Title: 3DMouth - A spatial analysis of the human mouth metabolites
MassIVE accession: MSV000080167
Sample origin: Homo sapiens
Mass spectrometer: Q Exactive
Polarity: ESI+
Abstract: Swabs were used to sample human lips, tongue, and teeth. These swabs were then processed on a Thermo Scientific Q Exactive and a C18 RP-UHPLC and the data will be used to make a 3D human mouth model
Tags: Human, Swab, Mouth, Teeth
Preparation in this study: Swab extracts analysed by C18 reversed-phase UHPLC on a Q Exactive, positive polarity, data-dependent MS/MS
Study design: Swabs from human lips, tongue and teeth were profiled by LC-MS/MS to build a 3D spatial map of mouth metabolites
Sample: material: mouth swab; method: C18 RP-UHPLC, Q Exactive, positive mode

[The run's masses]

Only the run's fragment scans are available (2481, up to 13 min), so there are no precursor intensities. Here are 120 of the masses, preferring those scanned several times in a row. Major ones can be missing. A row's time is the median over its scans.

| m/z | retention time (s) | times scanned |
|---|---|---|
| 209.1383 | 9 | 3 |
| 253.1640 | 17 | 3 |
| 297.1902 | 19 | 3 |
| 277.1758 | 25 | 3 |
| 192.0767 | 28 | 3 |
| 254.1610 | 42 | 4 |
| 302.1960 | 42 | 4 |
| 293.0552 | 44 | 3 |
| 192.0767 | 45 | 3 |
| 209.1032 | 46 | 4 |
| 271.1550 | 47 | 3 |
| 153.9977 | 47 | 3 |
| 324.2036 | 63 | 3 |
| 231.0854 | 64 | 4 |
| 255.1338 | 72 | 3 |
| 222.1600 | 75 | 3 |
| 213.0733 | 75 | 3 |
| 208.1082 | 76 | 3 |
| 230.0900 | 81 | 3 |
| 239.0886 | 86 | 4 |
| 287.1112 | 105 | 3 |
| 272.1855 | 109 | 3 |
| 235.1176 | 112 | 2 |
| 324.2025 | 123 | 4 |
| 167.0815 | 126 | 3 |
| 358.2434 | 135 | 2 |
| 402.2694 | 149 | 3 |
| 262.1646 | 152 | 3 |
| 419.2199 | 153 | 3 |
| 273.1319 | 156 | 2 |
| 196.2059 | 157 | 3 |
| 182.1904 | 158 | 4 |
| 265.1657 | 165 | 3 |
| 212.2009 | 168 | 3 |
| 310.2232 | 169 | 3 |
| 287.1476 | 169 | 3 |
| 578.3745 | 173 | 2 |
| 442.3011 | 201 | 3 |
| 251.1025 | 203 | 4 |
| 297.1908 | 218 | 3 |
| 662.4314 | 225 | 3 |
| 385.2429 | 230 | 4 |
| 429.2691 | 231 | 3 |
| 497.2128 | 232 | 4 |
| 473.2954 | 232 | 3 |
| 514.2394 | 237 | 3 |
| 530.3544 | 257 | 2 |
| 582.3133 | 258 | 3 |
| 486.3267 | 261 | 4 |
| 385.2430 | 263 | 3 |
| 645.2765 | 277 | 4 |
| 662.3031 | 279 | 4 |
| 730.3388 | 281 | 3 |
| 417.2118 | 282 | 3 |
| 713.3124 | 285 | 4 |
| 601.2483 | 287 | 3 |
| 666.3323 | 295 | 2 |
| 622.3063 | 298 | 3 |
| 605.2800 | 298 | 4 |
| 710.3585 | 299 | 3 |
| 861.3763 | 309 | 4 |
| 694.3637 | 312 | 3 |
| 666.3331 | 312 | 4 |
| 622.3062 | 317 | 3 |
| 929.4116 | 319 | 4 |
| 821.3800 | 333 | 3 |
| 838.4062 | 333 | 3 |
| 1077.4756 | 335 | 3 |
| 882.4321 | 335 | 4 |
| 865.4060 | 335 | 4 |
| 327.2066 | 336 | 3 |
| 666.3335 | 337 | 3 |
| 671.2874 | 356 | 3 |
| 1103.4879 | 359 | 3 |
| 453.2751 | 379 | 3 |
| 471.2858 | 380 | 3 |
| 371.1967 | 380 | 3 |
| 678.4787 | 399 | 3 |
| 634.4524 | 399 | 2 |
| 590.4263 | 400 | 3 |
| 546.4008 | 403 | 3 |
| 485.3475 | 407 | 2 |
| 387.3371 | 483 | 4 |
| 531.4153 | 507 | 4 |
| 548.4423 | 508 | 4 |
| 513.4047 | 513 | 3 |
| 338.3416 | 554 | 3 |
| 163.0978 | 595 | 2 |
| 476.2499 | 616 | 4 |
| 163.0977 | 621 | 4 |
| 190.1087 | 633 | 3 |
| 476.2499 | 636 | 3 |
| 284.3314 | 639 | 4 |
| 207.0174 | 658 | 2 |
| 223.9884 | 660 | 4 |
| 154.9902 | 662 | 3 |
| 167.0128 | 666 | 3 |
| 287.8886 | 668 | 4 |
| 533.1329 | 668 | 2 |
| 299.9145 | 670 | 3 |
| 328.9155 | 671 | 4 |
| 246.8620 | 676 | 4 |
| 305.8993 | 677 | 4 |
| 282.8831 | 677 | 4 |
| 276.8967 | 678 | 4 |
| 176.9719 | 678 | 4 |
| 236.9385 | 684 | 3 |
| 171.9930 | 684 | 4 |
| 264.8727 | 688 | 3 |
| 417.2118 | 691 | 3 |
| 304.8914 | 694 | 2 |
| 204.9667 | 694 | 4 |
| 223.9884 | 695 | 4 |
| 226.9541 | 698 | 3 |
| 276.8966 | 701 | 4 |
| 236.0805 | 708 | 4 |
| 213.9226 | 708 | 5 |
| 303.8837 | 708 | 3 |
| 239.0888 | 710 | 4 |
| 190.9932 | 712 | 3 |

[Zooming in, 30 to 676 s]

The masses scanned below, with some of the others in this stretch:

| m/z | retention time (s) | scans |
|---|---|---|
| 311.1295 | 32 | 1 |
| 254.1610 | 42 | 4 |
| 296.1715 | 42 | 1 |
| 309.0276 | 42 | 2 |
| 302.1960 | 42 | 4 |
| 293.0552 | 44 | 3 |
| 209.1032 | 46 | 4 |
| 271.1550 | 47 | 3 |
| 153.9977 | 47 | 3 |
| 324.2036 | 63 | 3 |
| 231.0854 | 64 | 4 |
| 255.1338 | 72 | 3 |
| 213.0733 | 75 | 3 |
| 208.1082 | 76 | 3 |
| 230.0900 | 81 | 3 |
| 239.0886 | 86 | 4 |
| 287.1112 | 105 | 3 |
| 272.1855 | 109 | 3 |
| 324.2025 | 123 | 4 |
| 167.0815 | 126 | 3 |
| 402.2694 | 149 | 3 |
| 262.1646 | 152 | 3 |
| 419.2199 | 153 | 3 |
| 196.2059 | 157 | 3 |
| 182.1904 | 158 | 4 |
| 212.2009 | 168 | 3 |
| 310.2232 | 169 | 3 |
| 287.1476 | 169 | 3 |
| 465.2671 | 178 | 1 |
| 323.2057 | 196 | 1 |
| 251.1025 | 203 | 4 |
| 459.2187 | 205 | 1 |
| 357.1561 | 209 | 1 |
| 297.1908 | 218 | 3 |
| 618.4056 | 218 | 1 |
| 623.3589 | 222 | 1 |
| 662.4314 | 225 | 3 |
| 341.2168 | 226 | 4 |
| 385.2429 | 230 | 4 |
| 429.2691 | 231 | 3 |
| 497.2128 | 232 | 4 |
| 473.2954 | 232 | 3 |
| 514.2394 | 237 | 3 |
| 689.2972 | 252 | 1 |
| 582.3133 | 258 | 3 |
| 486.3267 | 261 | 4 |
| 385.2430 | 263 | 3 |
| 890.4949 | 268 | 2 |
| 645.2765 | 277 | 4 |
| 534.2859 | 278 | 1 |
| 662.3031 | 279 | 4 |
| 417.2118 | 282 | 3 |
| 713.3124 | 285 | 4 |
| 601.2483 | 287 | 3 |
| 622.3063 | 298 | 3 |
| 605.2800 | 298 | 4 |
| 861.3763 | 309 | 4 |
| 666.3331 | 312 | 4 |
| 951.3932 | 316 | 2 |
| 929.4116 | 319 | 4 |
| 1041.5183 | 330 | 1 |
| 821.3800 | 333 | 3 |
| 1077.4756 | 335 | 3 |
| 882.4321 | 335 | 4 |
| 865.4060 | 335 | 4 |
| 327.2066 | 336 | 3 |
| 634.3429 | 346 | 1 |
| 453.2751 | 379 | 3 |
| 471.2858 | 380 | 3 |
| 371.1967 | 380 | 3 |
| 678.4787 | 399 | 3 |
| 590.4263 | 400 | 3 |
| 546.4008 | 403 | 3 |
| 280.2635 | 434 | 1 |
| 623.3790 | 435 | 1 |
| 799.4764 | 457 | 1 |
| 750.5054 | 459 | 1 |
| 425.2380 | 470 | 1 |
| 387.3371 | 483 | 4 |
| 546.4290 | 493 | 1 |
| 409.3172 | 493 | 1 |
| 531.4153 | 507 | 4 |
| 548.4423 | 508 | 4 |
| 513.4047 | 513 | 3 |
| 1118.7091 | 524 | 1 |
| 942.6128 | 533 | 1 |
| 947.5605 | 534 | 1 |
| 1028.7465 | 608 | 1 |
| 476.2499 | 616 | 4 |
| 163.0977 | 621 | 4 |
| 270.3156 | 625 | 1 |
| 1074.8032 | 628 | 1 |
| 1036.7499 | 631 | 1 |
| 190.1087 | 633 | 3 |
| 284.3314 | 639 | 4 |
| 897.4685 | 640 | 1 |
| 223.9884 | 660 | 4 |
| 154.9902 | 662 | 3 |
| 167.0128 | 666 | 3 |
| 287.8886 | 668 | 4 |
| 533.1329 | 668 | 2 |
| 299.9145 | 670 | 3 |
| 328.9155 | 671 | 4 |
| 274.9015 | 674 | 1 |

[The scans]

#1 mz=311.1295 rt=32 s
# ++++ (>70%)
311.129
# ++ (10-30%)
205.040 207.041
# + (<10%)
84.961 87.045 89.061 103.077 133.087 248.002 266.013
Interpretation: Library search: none. Formula: undetermined. By mass alone: 89.061 C4H9O2+, 87.045 C4H7O2+.

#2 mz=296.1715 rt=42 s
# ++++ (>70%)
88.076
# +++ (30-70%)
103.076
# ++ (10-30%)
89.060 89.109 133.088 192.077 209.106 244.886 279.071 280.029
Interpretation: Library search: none. Formula candidates: C12H26NO7+, score 0.21; C13H22N5O3+, score 0.10. By mass alone: 89.109 C4H13N2+, 89.060 C4H9O2+, 88.076 C4H10NO+.

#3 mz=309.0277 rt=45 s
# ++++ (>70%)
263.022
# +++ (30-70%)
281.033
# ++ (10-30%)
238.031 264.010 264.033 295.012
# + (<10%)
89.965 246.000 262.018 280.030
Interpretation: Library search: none. Formula candidates: C11H9N4O5S+, score 0.10. Neutral losses: CO to 281.033, CH2O2 to 263.022.

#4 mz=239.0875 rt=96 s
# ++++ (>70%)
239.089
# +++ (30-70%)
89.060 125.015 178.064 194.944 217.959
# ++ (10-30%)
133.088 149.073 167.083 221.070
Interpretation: Best ion formula, uncertain: C10H16NaO5+. Another ion of the same compound would help confirm this. Some main peaks are unassigned, so the spectrum may be mixed.

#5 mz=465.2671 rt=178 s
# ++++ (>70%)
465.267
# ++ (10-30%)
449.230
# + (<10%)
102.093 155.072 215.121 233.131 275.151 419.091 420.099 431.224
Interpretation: Composition C20H42NaO10+; not identified further. Another ion of the same compound would help confirm this.

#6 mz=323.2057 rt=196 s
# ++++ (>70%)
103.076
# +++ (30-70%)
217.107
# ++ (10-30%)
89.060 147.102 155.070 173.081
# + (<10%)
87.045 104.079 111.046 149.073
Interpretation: C15H31O7+; most likely C15H30O7 as [M+H]+. No structure assigned. (p = 0.88).
Peak assignments:
- 87.045: C4H7O2+
- 89.060: C4H9O2+
- 103.076: C5H11O2+
- 111.046: C6H7O2+
- 147.102: C7H15O3+

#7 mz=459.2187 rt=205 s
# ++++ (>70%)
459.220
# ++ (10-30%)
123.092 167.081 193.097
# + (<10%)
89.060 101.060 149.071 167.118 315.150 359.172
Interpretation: Composition C20H36NaO10+; not identified further. Another ion of the same compound would help confirm this.

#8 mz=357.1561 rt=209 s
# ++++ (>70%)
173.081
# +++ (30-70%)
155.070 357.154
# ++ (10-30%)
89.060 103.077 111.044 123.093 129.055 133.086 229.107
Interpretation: Best ion formula, uncertain: C17H25O8+. (p = 0.75).
Peak assignments:
- 89.060: C4H9O2+
- 103.077: C5H11O2+
- 111.044: C6H7O2+
- 129.055: C6H9O3+
- 229.107: C11H17O5+
- 357.154: C17H25O8+ precursor

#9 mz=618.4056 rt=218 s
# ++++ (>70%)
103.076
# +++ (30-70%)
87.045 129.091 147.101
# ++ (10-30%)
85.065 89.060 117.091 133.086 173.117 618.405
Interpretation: Tentatively C=CCOCCOCCOCCOCCOCCOCCOCCOCCOCCOCCOCCOCCOC (C28H56O13, [M+NH4]+). (p = 0.58). Class: Organooxygen compounds.
Peak assignments:
- 85.065: C5H9O+
- 87.045: C4H7O2+
- 89.060: C4H9O2+
- 103.076: C5H11O2+
- 117.091: C6H13O2+
- 129.091: C7H13O2+
- 147.101: C7H15O3+
- 173.117: C9H17O3+
- 618.405: C28H60NO13+ precursor
Structure candidates for C28H56O13 [M+NH4]+, most likely first:
- C=CCOCCOCCOCCOCCOCCOCCOCCOCCOCCOCCOCCOCCOC: 0.58
- COCCOCCOCCOCCOCCOCCOCCOCCOCCOCCOCCOC1CCCCO1: 0.05
- C=COCCCOCCOCCOCCOCCOCCOCCOCCOCCOCCOCCOCCOC: 0.03
- not listed: 0.34

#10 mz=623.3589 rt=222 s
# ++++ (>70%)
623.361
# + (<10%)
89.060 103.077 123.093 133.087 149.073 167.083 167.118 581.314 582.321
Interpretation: Elutes with scan 9, and together they fit one molecule, C28H56O13, as [M+NH4]+ there and [M+Na]+ here. That would make the ion C28H56NaO13+.
Peak assignments:
- 89.060: C4H9O2+
- 103.077: C5H11O2+
- 581.314: C25H50NaO13+ loss of C3H6
- 623.361: C28H56NaO13+ precursor

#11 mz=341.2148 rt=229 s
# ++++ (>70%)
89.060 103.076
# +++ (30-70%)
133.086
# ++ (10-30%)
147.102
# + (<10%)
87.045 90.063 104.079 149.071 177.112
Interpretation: [M+H]+ of C15H32O8; a weak lead is COCCOCCOCCOCCOCCOCCOCCO or something close to it. (p = 0.52). Class: Organooxygen compounds.
Peak assignments:
- 89.060: C4H9O2+
- 103.076: C5H11O2+
- 147.102: C7H15O3+
- 177.112: C8H17O4+
Structure candidates for C15H32O8 [M+H]+, most likely first:
- COCCOCCOCCOCCOCCOCCOCCO: 0.50
- not listed: 0.50

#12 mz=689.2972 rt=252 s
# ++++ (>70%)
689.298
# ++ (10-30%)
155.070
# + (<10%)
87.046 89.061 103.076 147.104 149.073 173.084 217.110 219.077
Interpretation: Best ion formula, uncertain: C30H50NaO16+. (p = 0.53).
Peak assignments:
- 87.046: C4H7O2+
- 89.061: C4H9O2+
- 103.076: C5H11O2+
- 147.104: C7H15O3+
- 217.110: C10H17O5+
- 689.298: C30H50NaO16+ precursor

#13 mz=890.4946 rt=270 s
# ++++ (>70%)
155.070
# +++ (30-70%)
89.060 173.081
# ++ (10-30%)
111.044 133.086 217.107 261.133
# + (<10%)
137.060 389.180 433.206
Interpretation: Best ion formula, uncertain: C40H76NO20+. (p = 0.85).
Peak assignments:
- 89.060: C4H9O2+
- 111.044: C6H7O2+
- 137.060: C8H9O2+
- 217.107: C10H17O5+
- 261.133: C12H21O6+

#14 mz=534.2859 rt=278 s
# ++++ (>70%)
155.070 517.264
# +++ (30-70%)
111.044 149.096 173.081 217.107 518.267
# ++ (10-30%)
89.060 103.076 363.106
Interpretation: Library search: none. Formula candidates: C25H45NO9P+, score 0.20. Neutral losses: NH3 to 517.264. By mass alone: 89.060 C4H9O2+.

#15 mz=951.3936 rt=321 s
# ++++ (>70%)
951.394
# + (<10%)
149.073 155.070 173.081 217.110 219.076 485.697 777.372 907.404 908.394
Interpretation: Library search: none. Formula: undetermined. Neutral losses: HNCO to 908.394, CO2 to 907.404.

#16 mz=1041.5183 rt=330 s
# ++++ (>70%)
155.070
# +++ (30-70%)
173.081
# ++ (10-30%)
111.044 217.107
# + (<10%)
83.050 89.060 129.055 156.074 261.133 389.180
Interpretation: Best ion formula, uncertain: C48H81O24+. Another ion of the same compound would help confirm this. (p = 0.77).
Peak assignments:
- 83.050: C5H7O+
- 89.060: C4H9O2+
- 111.044: C6H7O2+
- 129.055: C6H9O3+
- 217.107: C10H17O5+
- 261.133: C12H21O6+

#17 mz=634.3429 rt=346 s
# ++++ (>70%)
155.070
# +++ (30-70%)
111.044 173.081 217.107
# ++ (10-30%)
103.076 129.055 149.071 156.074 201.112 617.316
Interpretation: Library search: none. Formula: undetermined. Neutral losses: NH3 to 617.316.

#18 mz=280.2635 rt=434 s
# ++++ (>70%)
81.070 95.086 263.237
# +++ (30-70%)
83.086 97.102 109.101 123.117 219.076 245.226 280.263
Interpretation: Best ion formula, uncertain: C18H34NO+. (p = 0.80).
Peak assignments:
- 81.070: C6H9+
- 83.086: C6H11+
- 95.086: C7H11+
- 97.102: C7H13+
- 109.101: C8H13+
- 123.117: C9H15+
- 245.226: C18H29+ loss of H2O + NH3
- 263.237: C18H31O+ loss of NH3
- 280.263: C18H34NO+ precursor

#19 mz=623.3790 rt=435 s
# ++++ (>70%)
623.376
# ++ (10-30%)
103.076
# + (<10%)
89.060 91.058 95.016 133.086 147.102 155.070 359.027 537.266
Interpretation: C32H56NaO10+; most likely C32H56O10 as [M+Na]+. No structure assigned. Another ion of the same compound would help confirm this. (p = 0.72).
Peak assignments:
- 89.060: C4H9O2+
- 103.076: C5H11O2+
- 147.102: C7H15O3+
- 537.266: C26H42NaO10+ loss of C6H14
- 623.376: C32H56NaO10+ precursor

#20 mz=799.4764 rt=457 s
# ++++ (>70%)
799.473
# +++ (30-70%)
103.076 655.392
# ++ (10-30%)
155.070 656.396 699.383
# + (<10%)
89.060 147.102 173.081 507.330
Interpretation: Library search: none. Formula: undetermined. By mass alone: 89.060 C4H9O2+.

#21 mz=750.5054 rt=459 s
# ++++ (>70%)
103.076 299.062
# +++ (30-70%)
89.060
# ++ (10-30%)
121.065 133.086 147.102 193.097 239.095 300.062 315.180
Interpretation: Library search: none. Formula: undetermined. By mass alone: 89.060 C4H9O2+.

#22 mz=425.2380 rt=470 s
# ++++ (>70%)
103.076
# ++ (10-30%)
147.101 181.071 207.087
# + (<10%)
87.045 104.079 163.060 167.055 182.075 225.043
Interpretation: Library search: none. Formula candidates: C19H37O10+, score 0.47.

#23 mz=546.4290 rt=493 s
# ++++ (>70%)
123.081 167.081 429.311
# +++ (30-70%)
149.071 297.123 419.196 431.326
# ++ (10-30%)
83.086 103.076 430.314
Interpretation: Best ion formula, uncertain: C32H56N3O4+. (p = 0.75).
Peak assignments:
- 83.086: C6H11+
- 103.076: C5H11O2+
- 123.081: C8H11O+
- 149.071: C8H9N2O+
- 167.081: C8H11N2O2+
- 429.311: C26H41N2O3+
- 431.326: C26H43N2O3+

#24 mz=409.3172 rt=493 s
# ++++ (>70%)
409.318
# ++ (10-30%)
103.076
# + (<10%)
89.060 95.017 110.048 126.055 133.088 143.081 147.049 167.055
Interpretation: Composition C25H42N2NaO+; not identified further. Another ion of the same compound would help confirm this.

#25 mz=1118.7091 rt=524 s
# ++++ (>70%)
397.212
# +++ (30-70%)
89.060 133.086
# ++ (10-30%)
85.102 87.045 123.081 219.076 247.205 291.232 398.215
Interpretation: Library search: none. Formula: undetermined. By mass alone: 89.060 C4H9O2+, 87.045 C4H7O2+, 85.102 C6H13+.

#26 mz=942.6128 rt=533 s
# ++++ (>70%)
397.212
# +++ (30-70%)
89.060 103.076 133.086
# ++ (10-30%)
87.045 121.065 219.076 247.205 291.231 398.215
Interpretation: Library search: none. Formula: undetermined. By mass alone: 89.060 C4H9O2+, 87.045 C4H7O2+.

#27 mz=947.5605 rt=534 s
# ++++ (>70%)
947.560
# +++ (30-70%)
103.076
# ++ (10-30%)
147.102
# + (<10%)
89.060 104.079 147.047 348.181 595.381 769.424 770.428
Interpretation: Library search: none. Formula: undetermined. By mass alone: 89.060 C4H9O2+.

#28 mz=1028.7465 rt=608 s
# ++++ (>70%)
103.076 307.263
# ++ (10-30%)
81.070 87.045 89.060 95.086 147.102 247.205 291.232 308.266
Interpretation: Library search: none. Formula: undetermined. By mass alone: 89.060 C4H9O2+, 87.045 C4H7O2+.

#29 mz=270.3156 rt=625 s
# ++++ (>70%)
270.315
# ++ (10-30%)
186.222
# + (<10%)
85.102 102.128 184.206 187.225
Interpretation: Composition C18H40N+; not identified further. (p = 1.00). Class: Organonitrogen compounds.
Peak assignments:
- 85.102: C6H13+
- 102.128: C6H16N+
- 184.206: C12H26N+ loss of C6H14
- 186.222: C12H28N+ loss of C6H12
- 270.315: C18H40N+ precursor

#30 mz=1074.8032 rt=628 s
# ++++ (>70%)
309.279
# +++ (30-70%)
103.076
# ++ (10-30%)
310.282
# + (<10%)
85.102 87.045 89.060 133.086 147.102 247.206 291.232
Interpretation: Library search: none. Formula: undetermined. By mass alone: 89.060 C4H9O2+, 87.045 C4H7O2+, 85.102 C6H13+.

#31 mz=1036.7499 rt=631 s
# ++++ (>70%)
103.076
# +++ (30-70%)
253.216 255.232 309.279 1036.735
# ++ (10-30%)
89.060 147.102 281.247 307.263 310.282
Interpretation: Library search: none. Formula: undetermined. By mass alone: 89.060 C4H9O2+.

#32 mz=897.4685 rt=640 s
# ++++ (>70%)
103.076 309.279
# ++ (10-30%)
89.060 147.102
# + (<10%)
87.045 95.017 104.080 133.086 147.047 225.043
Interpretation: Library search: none. Formula: undetermined. By mass alone: 89.060 C4H9O2+, 87.045 C4H7O2+.

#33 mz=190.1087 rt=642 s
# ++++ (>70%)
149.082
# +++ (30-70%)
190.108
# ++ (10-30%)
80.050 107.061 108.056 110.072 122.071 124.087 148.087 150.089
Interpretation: Composition C9H12N5+; not identified further. (p = 0.97).
Peak assignments:
- 80.050: C5H6N+
- 107.061: C6H7N2+ loss of C3H5N3
- 108.056: C5H6N3+ loss of C4H6N2
- 110.072: C5H8N3+ loss of C4H4N2
- 122.071: C6H8N3+ loss of C3H4N2
- 124.087: C6H10N3+ loss of C3H2N2
- 148.087: C8H10N3+ loss of CH2N2
- 149.082: C7H9N4+ loss of C2H3N
- 190.108: C9H12N5+ precursor

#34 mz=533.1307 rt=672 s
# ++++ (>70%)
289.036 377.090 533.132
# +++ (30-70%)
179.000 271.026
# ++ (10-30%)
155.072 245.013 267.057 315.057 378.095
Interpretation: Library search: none. Formula candidates: C22H29O13S+, score 0.24.

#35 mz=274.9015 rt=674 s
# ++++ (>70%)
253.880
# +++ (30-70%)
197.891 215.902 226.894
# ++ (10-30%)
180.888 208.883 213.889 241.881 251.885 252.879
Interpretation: Likely inorganic or metal-containing ion. (p = 0.80)

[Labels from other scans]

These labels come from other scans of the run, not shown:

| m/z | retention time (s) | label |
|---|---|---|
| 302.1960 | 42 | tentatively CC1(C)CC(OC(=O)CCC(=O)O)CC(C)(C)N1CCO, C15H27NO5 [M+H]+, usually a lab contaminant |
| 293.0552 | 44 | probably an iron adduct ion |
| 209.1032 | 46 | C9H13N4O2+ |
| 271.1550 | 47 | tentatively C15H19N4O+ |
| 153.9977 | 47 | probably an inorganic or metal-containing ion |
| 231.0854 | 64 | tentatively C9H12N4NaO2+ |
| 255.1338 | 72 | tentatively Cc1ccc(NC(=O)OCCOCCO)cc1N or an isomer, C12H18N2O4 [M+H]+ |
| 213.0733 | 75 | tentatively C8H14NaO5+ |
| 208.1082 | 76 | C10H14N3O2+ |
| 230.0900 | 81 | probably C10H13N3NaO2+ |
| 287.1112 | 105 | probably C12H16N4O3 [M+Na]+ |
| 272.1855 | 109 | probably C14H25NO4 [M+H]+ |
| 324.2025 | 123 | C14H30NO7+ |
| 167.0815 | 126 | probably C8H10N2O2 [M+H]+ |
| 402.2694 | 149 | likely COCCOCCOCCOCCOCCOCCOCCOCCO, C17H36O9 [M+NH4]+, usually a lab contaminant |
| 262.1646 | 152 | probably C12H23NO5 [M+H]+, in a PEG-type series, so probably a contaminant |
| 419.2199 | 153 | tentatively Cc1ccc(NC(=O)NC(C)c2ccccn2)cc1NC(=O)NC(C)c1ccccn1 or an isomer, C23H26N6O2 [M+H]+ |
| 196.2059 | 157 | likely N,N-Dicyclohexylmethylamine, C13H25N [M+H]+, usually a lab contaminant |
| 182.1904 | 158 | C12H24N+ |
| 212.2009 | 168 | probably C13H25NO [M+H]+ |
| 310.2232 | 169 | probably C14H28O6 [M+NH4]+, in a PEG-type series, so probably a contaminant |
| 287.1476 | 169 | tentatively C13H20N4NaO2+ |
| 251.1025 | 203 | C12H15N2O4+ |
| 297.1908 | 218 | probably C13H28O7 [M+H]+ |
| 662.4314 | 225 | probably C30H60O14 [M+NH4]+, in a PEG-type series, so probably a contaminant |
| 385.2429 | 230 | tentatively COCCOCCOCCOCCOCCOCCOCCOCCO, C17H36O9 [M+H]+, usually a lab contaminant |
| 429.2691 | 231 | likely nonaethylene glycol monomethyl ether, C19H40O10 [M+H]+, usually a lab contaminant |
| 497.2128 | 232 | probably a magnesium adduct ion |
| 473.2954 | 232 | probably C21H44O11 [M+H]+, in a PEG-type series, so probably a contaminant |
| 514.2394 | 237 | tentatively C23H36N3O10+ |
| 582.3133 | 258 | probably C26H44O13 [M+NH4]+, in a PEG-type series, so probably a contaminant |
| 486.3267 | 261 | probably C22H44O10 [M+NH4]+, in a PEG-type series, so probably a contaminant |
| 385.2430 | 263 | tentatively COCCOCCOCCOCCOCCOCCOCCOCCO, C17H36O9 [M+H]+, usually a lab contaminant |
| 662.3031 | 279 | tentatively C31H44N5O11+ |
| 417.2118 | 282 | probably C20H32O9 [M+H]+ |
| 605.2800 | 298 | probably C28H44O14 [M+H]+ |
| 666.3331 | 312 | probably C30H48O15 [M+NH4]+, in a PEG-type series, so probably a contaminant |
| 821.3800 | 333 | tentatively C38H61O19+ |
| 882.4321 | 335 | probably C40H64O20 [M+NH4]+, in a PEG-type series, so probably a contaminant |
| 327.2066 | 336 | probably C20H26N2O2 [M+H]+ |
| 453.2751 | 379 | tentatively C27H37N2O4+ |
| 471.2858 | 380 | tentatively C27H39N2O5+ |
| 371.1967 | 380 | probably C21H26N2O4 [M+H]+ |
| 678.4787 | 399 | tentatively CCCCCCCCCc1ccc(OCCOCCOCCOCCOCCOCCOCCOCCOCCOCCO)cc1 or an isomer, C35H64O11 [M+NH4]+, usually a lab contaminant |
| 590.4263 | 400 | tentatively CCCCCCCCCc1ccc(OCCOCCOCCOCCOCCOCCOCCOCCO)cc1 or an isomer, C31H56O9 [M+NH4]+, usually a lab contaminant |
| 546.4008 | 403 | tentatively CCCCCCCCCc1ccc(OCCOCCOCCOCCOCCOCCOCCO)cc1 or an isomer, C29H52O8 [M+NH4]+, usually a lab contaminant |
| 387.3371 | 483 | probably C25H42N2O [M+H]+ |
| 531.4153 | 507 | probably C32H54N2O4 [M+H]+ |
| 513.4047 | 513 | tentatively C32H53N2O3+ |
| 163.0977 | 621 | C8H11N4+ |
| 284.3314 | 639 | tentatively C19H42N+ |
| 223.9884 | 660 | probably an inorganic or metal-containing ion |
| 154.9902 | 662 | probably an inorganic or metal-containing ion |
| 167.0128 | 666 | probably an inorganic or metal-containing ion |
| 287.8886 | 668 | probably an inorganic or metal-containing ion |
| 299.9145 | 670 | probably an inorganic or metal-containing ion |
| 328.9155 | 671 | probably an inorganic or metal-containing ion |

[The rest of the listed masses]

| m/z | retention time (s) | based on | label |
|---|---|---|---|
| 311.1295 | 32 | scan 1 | no label |
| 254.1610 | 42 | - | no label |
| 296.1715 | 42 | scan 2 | no label |
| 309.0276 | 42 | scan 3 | no label |
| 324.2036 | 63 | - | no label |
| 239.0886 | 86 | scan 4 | tentatively C10H16NaO5+ (the spectrum may be mixed) |
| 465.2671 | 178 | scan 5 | probably C20H42NaO10+ |
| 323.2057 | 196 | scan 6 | probably C15H30O7 [M+H]+ |
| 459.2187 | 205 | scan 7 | probably C20H36NaO10+ |
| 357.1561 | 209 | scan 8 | tentatively C17H25O8+ |
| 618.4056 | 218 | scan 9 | tentatively C=CCOCCOCCOCCOCCOCCOCCOCCOCCOCCOCCOCCOCCOC, C28H56O13 [M+NH4]+, usually a lab contaminant |
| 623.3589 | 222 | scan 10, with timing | probably [M+Na]+ of the molecule that gives 618.4056 (tentatively C=CCOCCOCCOCCOCCOCCOCCOCCOCCOCCOCCOCCOCCOC), usually a lab contaminant |
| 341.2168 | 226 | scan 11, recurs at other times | tentatively COCCOCCOCCOCCOCCOCCOCCO or an isomer, C15H32O8 [M+H]+, usually a lab contaminant (perhaps background, or a peak's tail) |
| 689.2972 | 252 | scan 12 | tentatively C30H50NaO16+ |
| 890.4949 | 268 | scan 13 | tentatively C40H76NO20+, in a PEG-type series, so probably a contaminant |
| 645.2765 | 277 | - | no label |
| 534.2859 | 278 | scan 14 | no label |
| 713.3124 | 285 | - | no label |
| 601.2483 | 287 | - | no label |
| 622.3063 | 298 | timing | probably [M+NH4]+ of the molecule that gives 605.2800 (C28H44O14) |
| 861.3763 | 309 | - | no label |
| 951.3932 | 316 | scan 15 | no label |
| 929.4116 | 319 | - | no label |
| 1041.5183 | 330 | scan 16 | tentatively C48H81O24+ |
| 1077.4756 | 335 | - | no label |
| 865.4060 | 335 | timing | probably [M+H]+ of the molecule that gives 882.4321 (C40H64O20), in a PEG-type series, so probably a contaminant |
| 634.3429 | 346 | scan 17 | no label |
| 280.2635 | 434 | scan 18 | tentatively C18H34NO+ |
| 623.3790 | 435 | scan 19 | probably C32H56O10 [M+Na]+ |
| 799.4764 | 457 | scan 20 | no label |
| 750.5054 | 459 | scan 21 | no label |
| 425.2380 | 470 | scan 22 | no label |
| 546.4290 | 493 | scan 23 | tentatively C32H56N3O4+ |
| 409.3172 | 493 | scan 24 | probably C25H42N2NaO+ |
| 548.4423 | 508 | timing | probably [M+NH4]+ of the molecule that gives 531.4153 (C32H54N2O4) |
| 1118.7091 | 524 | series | probably a PEG-type polymer or detergent, in a series 44.026 Da apart in neutral mass |
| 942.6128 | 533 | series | probably a PEG-type polymer or detergent, in a series 44.026 Da apart in neutral mass |
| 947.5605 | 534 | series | probably a PEG-type polymer or detergent, in a series 44.026 Da apart in neutral mass |
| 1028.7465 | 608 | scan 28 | no label |
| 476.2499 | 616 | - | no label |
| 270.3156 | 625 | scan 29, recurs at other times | C18H40N+ (perhaps background, or a peak's tail) |
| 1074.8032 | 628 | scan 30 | no label |
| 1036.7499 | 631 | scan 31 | no label |
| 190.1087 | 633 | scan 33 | C9H12N5+ |
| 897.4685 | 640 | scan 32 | no label |
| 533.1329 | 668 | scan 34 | no label |
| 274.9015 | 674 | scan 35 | probably an inorganic or metal-containing ion |

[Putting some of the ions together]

- At 218 s, 2 masses probably come from one molecule, tentatively C=CCOCCOCCOCCOCCOCCOCCOCCOCCOCCOCCOCCOCCOC (C28H56O13), usually a lab contaminant: 618.4056 [M+NH4]+ and 623.3589 [M+Na]+.
- At 298 s, 2 masses probably come from one molecule, C28H44O14: 605.2800 [M+H]+ and 622.3063 [M+NH4]+.
- At 335 s, 2 masses probably come from one molecule, C40H64O20, in a PEG-type series, so probably a contaminant: 882.4321 [M+NH4]+ and 865.4060 [M+H]+.
- At 507 s, 2 masses probably come from one molecule, C32H54N2O4: 531.4153 [M+H]+ and 548.4423 [M+NH4]+.